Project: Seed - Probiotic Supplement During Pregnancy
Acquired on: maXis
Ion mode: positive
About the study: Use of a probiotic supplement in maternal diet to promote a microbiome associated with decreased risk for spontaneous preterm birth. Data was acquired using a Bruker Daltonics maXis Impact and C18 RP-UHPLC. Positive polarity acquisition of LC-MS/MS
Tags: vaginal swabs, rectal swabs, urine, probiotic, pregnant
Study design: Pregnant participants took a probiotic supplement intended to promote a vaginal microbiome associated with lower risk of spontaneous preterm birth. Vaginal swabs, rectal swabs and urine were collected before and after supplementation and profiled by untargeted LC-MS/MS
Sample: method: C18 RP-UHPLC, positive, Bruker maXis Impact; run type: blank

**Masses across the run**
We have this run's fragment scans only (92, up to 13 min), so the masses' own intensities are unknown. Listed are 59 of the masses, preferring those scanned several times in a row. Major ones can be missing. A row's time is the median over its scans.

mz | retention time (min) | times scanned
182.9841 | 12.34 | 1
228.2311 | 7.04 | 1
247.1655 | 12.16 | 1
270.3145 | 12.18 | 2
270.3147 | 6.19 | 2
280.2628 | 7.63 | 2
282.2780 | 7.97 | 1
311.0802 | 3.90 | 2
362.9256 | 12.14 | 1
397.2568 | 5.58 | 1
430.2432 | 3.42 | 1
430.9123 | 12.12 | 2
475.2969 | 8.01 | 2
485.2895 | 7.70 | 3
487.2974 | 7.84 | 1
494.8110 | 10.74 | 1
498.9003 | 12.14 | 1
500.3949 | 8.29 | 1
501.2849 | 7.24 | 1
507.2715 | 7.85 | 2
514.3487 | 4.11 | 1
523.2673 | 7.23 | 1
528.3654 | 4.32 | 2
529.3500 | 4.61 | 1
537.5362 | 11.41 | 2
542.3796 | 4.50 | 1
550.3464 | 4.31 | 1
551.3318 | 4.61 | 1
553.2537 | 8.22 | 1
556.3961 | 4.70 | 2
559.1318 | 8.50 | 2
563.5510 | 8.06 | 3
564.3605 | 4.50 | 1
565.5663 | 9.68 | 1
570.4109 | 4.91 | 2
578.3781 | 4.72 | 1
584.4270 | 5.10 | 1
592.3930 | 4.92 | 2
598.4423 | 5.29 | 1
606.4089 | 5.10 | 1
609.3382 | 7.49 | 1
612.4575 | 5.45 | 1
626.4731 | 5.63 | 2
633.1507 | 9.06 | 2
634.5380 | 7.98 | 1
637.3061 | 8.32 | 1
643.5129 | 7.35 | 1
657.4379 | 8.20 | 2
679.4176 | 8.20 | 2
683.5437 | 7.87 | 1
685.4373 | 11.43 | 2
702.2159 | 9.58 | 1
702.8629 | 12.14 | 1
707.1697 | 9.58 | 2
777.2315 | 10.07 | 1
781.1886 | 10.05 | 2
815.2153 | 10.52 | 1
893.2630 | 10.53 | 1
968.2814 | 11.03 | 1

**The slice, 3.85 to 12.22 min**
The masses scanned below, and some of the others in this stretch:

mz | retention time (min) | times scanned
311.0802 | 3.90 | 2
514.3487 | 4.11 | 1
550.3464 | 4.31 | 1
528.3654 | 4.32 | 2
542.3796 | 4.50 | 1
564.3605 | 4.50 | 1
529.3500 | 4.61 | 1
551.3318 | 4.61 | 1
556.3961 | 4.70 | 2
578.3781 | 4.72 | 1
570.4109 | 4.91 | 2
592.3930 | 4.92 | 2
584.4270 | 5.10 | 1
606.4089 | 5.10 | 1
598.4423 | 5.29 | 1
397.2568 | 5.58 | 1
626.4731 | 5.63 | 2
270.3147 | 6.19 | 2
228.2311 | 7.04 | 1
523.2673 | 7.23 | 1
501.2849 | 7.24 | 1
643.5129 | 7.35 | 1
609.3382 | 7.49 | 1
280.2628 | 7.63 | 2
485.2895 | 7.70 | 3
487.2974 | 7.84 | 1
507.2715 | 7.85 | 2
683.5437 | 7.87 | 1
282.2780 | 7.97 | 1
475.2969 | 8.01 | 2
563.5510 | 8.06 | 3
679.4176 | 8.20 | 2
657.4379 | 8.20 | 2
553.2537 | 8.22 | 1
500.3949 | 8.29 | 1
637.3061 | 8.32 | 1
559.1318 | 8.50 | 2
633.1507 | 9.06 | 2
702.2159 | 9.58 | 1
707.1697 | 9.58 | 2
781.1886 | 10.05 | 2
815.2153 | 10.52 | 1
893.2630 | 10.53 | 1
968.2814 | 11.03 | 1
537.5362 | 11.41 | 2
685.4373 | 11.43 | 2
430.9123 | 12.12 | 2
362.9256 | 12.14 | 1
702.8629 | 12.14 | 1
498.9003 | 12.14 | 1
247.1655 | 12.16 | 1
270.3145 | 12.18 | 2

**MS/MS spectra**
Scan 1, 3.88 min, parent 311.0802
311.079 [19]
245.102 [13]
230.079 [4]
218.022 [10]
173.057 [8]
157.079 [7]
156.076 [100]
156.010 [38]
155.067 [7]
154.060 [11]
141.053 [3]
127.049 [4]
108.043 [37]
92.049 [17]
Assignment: Likely Sulfadimethoxine, COc1cc(NS(=O)(=O)c2ccc(N)cc2)nc(OC)n1 (C12H14N4O4S, [M+H]+). (p = 0.79).
Peak formulas, by exact mass:
- 92.049 C6H6N+
- 108.043 C6H6NO+
- 127.049 C5H7N2O2+
- 154.060 C6H8N3O2+
- 156.076 C6H10N3O2+
- 173.057 C6H9N2O4+
- 245.102 C12H13N4O2+ loss of H2O2S
- 311.079 precursor
Candidates for C12H14N4O4S [M+H]+, with the chance of each:
- 0.79 Sulfadimethoxine, COc1cc(NS(=O)(=O)c2ccc(N)cc2)nc(OC)n1
- 0.09 sulphamoprine, COc1cc(OC)nc(NS(=O)(=O)c2ccc(N)cc2)n1
- 0.05 Sulfadoxine, COc1ncnc(NS(=O)(=O)c2ccc(N)cc2)c1OC
- 0.07 none of these

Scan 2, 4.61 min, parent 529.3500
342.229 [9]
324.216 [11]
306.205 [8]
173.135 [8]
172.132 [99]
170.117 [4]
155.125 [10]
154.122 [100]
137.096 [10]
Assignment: Best ion formula, uncertain: C27H49N2O8+. (p = 0.51).
Peak formulas, by exact mass:
- 137.096 C9H13O+
- 154.122 C9H16NO+
- 170.117 C9H16NO2+
- 172.132 C9H18NO2+
- 306.205 C18H28NO3+
- 324.216 C18H30NO4+
- 342.229 C18H32NO5+

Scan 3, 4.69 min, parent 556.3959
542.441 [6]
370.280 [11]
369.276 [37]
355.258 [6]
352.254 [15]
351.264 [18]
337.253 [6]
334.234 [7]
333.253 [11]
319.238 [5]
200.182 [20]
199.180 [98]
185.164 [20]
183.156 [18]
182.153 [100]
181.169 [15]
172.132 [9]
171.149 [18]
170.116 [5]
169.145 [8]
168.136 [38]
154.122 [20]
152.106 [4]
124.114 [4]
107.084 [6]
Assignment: Likely formula C29H53N3O7 ([M+H]+, ion C29H54N3O7+). A better scan would help confirm this. (p = 0.76).
Peak formulas, by exact mass:
- 107.084 C3H11N2O2+
- 124.114 C8H14N+
- 152.106 C9H14NO+
- 154.122 C9H16NO+
- 170.116 C9H16NO2+
- 171.149 C9H19N2O+
- 172.132 C9H18NO2+
- 181.169 C11H21N2+
- 182.153 C11H20NO+
- 185.164 C10H21N2O+
- 199.180 C11H23N2O+
- 319.238 C19H31N2O2+
- 333.253 C20H33N2O2+
- 334.234 C15H32N3O5+
- 337.253 C19H33N2O3+
- 351.264 C20H35N2O3+
- 355.258 C19H35N2O4+
- 369.276 C20H37N2O4+

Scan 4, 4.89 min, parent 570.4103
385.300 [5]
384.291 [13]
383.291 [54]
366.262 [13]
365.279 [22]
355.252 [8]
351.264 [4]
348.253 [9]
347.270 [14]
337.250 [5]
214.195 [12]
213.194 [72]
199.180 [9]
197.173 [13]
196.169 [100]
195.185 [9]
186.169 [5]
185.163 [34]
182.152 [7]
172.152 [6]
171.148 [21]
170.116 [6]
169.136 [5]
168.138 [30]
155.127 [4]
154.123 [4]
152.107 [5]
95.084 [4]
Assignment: Best ion formula, uncertain: C30H56N3O7+. A better scan would help confirm this. (p = 0.74).
Peak formulas, by exact mass:
- 95.084 C7H11+
- 152.107 C9H14NO+
- 154.123 C9H16NO+
- 168.138 C10H18NO+
- 170.116 C9H16NO2+
- 171.148 C9H19N2O+
- 185.163 C10H21N2O+
- 195.185 C12H23N2+
- 196.169 C12H22NO+
- 199.180 C11H23N2O+
- 213.194 C12H25N2O+
- 337.250 C19H33N2O3+
- 347.270 C21H35N2O2+
- 351.264 C20H35N2O3+
- 355.252 C20H35O5+
- 365.279 C21H37N2O3+
- 383.291 C21H39N2O4+
- 384.291 C20H38N3O4+

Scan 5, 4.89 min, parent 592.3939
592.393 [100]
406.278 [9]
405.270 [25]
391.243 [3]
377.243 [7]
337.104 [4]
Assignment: Best ion formula, uncertain: C30H55N3NaO7+. This ion alone may not settle the call. (p = 0.74).
Peak formulas, by exact mass:
- 337.104 C13H18N2NaO7+
- 405.270 C21H38N2NaO4+
- 592.393 precursor

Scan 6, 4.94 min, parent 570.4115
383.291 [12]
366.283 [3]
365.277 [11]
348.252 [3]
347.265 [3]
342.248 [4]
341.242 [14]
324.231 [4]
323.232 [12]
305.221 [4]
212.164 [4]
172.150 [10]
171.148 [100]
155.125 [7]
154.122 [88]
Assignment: Best ion formula, uncertain: C30H56N3O7+. (p = 0.75).
Peak formulas, by exact mass:
- 154.122 C9H16NO+
- 171.148 C9H19N2O+
- 212.164 C12H22NO2+
- 323.232 C18H31N2O3+
- 341.242 C18H33N2O4+
- 383.291 C21H39N2O4+

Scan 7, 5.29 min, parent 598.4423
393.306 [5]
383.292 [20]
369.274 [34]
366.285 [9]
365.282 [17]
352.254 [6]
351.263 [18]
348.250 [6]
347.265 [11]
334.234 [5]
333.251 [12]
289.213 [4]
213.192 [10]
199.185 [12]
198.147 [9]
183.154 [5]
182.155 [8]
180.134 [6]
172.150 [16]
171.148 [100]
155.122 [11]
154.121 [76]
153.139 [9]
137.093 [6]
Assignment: Best ion formula, uncertain: C32H60N3O7+. (p = 0.51).
Peak formulas, by exact mass:
- 137.093 C4H13N2O3+
- 153.139 C9H17N2+
- 154.121 C9H16NO+
- 171.148 C9H19N2O+
- 180.134 C6H18N3O3+
- 182.155 C11H20NO+
- 198.147 C11H20NO2+
- 289.213 C14H29N2O4+
- 334.234 C15H32N3O5+
- 351.263 C20H35N2O3+
- 365.282 C21H37N2O3+
- 366.285 C18H40NO6+
- 369.274 C20H37N2O4+
- 383.292 C21H39N2O4+

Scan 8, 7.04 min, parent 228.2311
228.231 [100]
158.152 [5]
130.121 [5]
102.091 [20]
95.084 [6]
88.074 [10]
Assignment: Likely formula C14H29NO ([M+H]+, ion C14H30NO+). (p = 0.91).
Peak formulas, by exact mass:
- 88.074 C4H10NO+
- 102.091 C5H12NO+
- 130.121 C7H16NO+ loss of C7H14
- 228.231 precursor

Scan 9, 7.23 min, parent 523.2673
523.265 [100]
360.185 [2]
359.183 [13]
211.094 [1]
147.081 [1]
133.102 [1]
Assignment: Tentatively CCCc1ccc(C2OC(C(O)CO)C3OC(c4ccc(CCOC)cc4)OC(CCC)C3O2)cc1 or a related isomer (C29H40O7, [M+Na]+). This ion alone may not settle the call. (p = 0.50).
Peak formulas, by exact mass:
- 133.102 C10H13+
- 147.081 C10H11O+
- 523.265 precursor

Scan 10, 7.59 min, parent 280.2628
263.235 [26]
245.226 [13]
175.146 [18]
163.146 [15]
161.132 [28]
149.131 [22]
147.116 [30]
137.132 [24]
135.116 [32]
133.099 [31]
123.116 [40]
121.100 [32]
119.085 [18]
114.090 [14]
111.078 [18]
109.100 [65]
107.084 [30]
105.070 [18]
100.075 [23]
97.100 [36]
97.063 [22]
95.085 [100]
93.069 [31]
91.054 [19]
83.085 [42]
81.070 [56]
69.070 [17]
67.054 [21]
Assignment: A weak lead: FA 18:2 amide, C18H33NO, [M+H]+. (p = 0.65).
Peak formulas, by exact mass:
- 67.054 C5H7+
- 69.070 C5H9+
- 81.070 C6H9+
- 83.085 C6H11+
- 91.054 C7H7+
- 93.069 C7H9+
- 95.085 C7H11+
- 97.063 C6H9O+
- 97.100 C7H13+
- 100.075 C5H10NO+
- 105.070 C8H9+
- 107.084 C8H11+
- 109.100 C8H13+
- 114.090 C6H12NO+
- 119.085 C9H11+
- 121.100 C9H13+
- 123.116 C9H15+
- 135.116 C10H15+
- 137.132 C10H17+
- 147.116 C11H15+
- 245.226 C18H29+ loss of H2O + NH3
- 263.235 C18H31O+ loss of NH3

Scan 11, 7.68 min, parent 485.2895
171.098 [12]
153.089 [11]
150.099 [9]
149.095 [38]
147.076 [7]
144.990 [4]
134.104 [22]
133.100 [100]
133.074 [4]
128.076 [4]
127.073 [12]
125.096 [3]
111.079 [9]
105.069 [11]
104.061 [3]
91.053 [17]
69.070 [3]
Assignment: Likely CCCc1ccc(C2OC(C(O)CO)C3OC(c4ccc(CCC)cc4)OC(CCC)C3O2)cc1 (C29H40O6, [M+H]+). (p = 0.73).
Peak formulas, by exact mass:
- 91.053 C7H7+ benzyl/tropylium
- 105.069 C8H9+
- 111.079 C7H11O+
- 133.100 C10H13+
- 149.095 C10H13O+
Candidates for C29H40O6 [M+H]+, with the chance of each:
- 0.73 CCCc1ccc(C2OC(C(O)CO)C3OC(c4ccc(CCC)cc4)OC(CCC)C3O2)cc1
- 0.27 none of these

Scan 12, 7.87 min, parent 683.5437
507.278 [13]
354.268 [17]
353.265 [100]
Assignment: Composition C38H76NaO8+; not identified further. A better scan would help confirm this. (p = 0.93)

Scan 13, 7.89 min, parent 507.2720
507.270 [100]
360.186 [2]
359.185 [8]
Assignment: [M+Na]+ of C29H40O6; best candidate, uncertain: CCCc1ccc(C2OC(C(O)CO)C3OC(c4ccc(CCC)cc4)OC(CCC)C3O2)cc1. This ion alone may not settle the call. (p = 0.60)

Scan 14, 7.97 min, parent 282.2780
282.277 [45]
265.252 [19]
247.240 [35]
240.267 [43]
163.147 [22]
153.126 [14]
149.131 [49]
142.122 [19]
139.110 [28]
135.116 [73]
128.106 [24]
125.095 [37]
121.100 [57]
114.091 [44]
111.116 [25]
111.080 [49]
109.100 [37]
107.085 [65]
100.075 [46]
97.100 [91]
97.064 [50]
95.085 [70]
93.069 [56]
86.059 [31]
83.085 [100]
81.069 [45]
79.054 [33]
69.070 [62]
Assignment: Composition C18H36NO+; not identified further. (p = 1.00).
Peak formulas, by exact mass:
- 69.070 C5H9+
- 79.054 C6H7+
- 81.069 C6H9+
- 83.085 C6H11+
- 86.059 C4H8NO+
- 93.069 C7H9+
- 95.085 C7H11+
- 97.064 C6H9O+
- 97.100 C7H13+
- 100.075 C5H10NO+
- 107.085 C8H11+
- 109.100 C8H13+
- 111.080 C7H11O+
- 111.116 C8H15+
- 114.091 C6H12NO+
- 121.100 C9H13+
- 125.095 C8H13O+
- 128.106 C7H14NO+
- 135.116 C10H15+
- 139.110 C9H15O+
- 142.122 C8H16NO+
- 149.131 C11H17+
- 153.126 C10H17O+
- 240.267 C16H34N+ loss of C2H2O
- 247.240 C18H31+ loss of H2O + NH3
- 265.252 C18H33O+ loss of NH3
- 282.277 precursor

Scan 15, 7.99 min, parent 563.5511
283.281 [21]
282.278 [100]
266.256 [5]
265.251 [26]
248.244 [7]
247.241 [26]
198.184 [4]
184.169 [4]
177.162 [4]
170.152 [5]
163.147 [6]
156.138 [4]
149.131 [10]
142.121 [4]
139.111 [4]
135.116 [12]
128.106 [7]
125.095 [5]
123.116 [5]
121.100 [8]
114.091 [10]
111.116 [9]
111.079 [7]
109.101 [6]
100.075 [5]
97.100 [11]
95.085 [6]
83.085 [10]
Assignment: Probably FA 18:1 amide, C18H35NO, as [2M+H]+. This ion alone may not settle the call. (p = 0.72).
Peak formulas, by exact mass:
- 83.085 C6H11+
- 95.085 C7H11+
- 97.100 C7H13+
- 100.075 C5H10NO+
- 109.101 C8H13+
- 111.079 C7H11O+
- 111.116 C8H15+
- 114.091 C6H12NO+
- 121.100 C9H13+
- 123.116 C9H15+
- 125.095 C8H13O+
- 128.106 C7H14NO+
- 135.116 C10H15+
- 139.111 C9H15O+
- 149.131 C11H17+
- 163.147 C12H19+
- 177.162 C13H21+
- 265.251 C18H33O+
- 282.278 C18H36NO+

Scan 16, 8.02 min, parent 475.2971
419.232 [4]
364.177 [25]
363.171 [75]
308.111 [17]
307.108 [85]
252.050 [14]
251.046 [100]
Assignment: [M+H]+ of C28H43O4P; best candidate, uncertain: bis(2,4-ditert-butylphenyl) hydrogen phosphate, CC(C)(C)c1ccc(OP(=O)(O)Oc2ccc(C(C)(C)C)cc2C(C)(C)C)c(C(C)(C)C)c1. (p = 0.57).
Peak formulas, by exact mass:
- 251.046 C12H12O4P+
- 307.108 C16H20O4P+
- 363.171 C20H28O4P+
Candidates for C28H43O4P [M+H]+, with the chance of each:
- 0.57 bis(2,4-ditert-butylphenyl) hydrogen phosphate, CC(C)(C)c1ccc(OP(=O)(O)Oc2ccc(C(C)(C)C)cc2C(C)(C)C)c(C(C)(C)C)c1
- 0.43 none of these

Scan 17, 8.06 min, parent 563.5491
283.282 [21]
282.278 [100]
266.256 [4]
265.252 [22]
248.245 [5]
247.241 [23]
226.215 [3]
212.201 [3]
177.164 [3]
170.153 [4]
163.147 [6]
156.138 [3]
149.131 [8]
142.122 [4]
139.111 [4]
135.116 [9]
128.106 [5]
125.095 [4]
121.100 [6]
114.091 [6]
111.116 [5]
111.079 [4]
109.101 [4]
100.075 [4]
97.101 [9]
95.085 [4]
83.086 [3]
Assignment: Composition C36H71N2O2+; not identified further. (p = 0.98).
Peak formulas, by exact mass:
- 95.085 C7H11+
- 97.101 C7H13+
- 100.075 C5H10NO+
- 109.101 C8H13+
- 111.079 C7H11O+
- 111.116 C8H15+
- 114.091 C6H12NO+
- 121.100 C9H13+
- 125.095 C8H13O+
- 128.106 C7H14NO+
- 135.116 C10H15+
- 139.111 C9H15O+
- 142.122 C8H16NO+
- 149.131 C11H17+
- 163.147 C12H19+
- 170.153 C10H20NO+
- 265.252 C18H33O+
- 282.278 C18H36NO+

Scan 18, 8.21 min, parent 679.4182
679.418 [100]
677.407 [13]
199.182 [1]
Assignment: Best ion formula, uncertain: C39H60NaO8+. A better scan would help confirm this.

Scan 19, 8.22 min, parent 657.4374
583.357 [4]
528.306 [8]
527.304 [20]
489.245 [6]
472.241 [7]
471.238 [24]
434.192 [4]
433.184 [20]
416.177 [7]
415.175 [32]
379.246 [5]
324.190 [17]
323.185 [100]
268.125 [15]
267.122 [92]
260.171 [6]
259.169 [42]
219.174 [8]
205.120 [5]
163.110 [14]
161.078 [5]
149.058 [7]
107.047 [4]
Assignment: [M+H]+ of C39H60O8; best candidate, uncertain: CC(C)(C)c1cc(CCC(=O)OCC(CO)(CO)COC(=O)CCc2cc(C(C)(C)C)c(O)c(C(C)(C)C)c2)cc(C(C)(C)C)c1O. (p = 0.65).
Peak formulas, by exact mass:
- 107.047 C7H7O+
- 149.058 C9H9O2+
- 163.110 C11H15O+
- 219.174 C15H23O+
- 259.169 C17H23O2+
- 267.122 C14H19O5+
- 323.185 C18H27O5+
- 379.246 C22H35O5+
- 415.175 C23H27O7+
- 433.184 C23H29O8+
- 471.238 C27H35O7+
- 489.245 C27H37O8+
- 527.304 C31H43O7+
- 583.357 C35H51O7+ loss of C4H10O
Candidates for C39H60O8 [M+H]+, with the chance of each:
- 0.65 CC(C)(C)c1cc(CCC(=O)OCC(CO)(CO)COC(=O)CCc2cc(C(C)(C)C)c(O)c(C(C)(C)C)c2)cc(C(C)(C)C)c1O
- 0.07 CC(C)(C)c1cc(CCC(=O)OCC(C)(COC(=O)CCc2cc(C(C)(C)C)c(O)c(C(C)(C)C)c2)C(O)O)cc(C(C)(C)C)c1O
- 0.28 none of these

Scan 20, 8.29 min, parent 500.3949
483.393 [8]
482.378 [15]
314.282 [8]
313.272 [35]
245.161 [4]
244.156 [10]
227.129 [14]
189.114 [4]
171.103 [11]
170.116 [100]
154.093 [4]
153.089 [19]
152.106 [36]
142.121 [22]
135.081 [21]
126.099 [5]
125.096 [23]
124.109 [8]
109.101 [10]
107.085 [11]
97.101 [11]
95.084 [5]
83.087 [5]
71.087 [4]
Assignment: Likely formula C28H53NO6 ([M+H]+, ion C28H54NO6+). (p = 0.98).
Peak formulas, by exact mass:
- 83.087 C6H11+
- 95.084 C7H11+
- 97.101 C7H13+
- 107.085 C8H11+
- 109.101 C8H13+
- 125.096 C8H13O+
- 135.081 C9H11O+
- 152.106 C9H14NO+
- 153.089 C9H13O2+
- 170.116 C9H16NO2+
- 171.103 C9H15O3+
- 227.129 C12H19O4+
- 244.156 C12H22NO4+
- 313.272 C19H37O3+

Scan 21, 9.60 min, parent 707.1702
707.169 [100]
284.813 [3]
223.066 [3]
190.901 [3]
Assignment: Reads as siloxane background ion. A better scan would help confirm this. (p = 0.93)

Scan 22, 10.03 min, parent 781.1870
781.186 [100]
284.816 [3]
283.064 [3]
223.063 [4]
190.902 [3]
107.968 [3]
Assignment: Reads as siloxane background ion. A better scan would help confirm this. (p = 0.93)

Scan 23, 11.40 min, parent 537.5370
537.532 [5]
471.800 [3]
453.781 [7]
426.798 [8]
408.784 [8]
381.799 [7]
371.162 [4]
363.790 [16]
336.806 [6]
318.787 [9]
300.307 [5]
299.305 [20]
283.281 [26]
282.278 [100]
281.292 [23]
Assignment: Tentatively N-[2-(hexadecanoylamino)ethyl]hexadecanamide, CCCCCCCCCCCCCCCC(=O)NCCNC(=O)CCCCCCCCCCCCCCC or a related isomer (C34H68N2O2, [M+H]+). (p = 0.66).
Peak formulas, by exact mass:
- 281.292 C18H37N2+
- 282.278 C18H36NO+
- 299.305 C18H39N2O+
- 537.532 precursor

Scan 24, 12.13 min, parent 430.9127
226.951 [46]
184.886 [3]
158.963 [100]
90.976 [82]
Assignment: Reads as salt cluster ion. (p = 0.80)

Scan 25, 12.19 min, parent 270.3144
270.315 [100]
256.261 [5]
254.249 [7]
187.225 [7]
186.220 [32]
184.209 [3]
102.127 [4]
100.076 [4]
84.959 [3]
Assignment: Composition C18H40N+; not identified further. A better scan would help confirm this. (p = 0.97).
Peak formulas, by exact mass:
- 102.127 C6H16N+
- 186.220 C12H28N+ loss of C6H12
- 270.315 precursor

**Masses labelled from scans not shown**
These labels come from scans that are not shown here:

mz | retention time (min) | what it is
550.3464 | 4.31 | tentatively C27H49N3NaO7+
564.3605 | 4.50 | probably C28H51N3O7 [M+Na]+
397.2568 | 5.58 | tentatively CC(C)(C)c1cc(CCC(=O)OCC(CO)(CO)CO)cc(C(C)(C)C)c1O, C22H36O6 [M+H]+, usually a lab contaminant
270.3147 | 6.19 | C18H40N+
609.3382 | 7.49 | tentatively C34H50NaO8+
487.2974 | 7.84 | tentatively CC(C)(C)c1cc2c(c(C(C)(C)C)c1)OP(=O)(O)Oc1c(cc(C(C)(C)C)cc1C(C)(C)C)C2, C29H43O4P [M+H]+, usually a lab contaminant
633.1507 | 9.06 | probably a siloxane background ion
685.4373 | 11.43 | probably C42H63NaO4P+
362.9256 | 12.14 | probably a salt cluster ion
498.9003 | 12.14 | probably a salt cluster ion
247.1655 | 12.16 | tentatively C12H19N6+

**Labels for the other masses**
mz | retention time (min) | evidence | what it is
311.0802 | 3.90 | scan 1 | likely Sulfadimethoxine, C12H14N4O4S [M+H]+, often an added standard
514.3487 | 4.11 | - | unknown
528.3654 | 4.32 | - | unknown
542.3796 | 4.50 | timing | probably [M+H]+ of the molecule that gives 564.3605 (C28H51N3O7)
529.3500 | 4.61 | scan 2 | tentatively C27H49N2O8+
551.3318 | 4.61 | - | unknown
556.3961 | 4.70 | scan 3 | probably C29H53N3O7 [M+H]+
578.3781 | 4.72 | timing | probably [M+Na]+ of the molecule that gives 556.3961 (C29H53N3O7)
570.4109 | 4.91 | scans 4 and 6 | tentatively C30H56N3O7+
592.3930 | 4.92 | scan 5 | tentatively C30H55N3NaO7+
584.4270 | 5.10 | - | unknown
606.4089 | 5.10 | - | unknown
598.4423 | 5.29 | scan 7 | tentatively C32H60N3O7+
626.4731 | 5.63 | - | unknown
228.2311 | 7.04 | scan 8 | probably C14H29NO [M+H]+
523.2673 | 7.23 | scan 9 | tentatively CCCc1ccc(C2OC(C(O)CO)C3OC(c4ccc(CCOC)cc4)OC(CCC)C3O2)cc1 or an isomer, C29H40O7 [M+Na]+
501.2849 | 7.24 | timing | probably [M+H]+ of the molecule that gives 523.2673 (C29H40O7)
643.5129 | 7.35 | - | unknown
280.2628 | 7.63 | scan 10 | tentatively FA 18:2 amide, C18H33NO [M+H]+
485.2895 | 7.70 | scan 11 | likely CCCc1ccc(C2OC(C(O)CO)C3OC(c4ccc(CCC)cc4)OC(CCC)C3O2)cc1, C29H40O6 [M+H]+
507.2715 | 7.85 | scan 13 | tentatively CCCc1ccc(C2OC(C(O)CO)C3OC(c4ccc(CCC)cc4)OC(CCC)C3O2)cc1, C29H40O6 [M+Na]+
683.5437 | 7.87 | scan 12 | probably C38H76NaO8+
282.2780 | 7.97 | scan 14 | C18H36NO+
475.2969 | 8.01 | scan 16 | tentatively bis(2,4-ditert-butylphenyl) hydrogen phosphate, C28H43O4P [M+H]+, usually a lab contaminant
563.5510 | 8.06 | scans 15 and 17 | likely FA 18:1 amide, C18H35NO [2M+H]+, usually a lab contaminant
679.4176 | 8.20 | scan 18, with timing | probably [M+Na]+ of the molecule that gives 657.4379 (C39H60O8), usually a lab contaminant
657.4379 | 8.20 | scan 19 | tentatively CC(C)(C)c1cc(CCC(=O)OCC(CO)(CO)COC(=O)CCc2cc(C(C)(C)C)c(O)c(C(C)(C)C)c2)cc(C(C)(C)C)c1O, C39H60O8 [M+H]+, usually a lab contaminant
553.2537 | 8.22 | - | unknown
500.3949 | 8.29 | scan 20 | probably C28H53NO6 [M+H]+
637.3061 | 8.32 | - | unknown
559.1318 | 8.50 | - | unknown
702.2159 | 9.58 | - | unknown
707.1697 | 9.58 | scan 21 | probably a siloxane background ion
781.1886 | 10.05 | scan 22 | probably a siloxane background ion
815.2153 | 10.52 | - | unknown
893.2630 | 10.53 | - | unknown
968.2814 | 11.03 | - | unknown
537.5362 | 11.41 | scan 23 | tentatively N-[2-(hexadecanoylamino)ethyl]hexadecanamide or an isomer, C34H68N2O2 [M+H]+, usually a lab contaminant
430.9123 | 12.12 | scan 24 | probably a salt cluster ion
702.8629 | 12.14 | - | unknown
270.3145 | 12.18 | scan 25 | probably C18H40N+

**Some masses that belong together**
- At 4.50 min, 2 masses probably come from one molecule, C28H51N3O7: 564.3605 [M+Na]+ and 542.3796 [M+H]+.
- At 4.70 min, 2 masses probably come from one molecule, C29H53N3O7: 556.3961 [M+H]+ and 578.3781 [M+Na]+.
- At 7.23 min, 2 masses probably come from one molecule, tentatively CCCc1ccc(C2OC(C(O)CO)C3OC(c4ccc(CCOC)cc4)OC(CCC)C3O2)cc1 or an isomer (C29H40O7): 523.2673 [M+Na]+ and 501.2849 [M+H]+.
- At 8.20 min, 2 masses probably come from one molecule, tentatively CC(C)(C)c1cc(CCC(=O)OCC(CO)(CO)COC(=O)CCc2cc(C(C)(C)C)c(O)c(C(C)(C)C)c2)cc(C(C)(C)C)c1O (C39H60O8), usually a lab contaminant: 657.4379 [M+H]+ and 679.4176 [M+Na]+.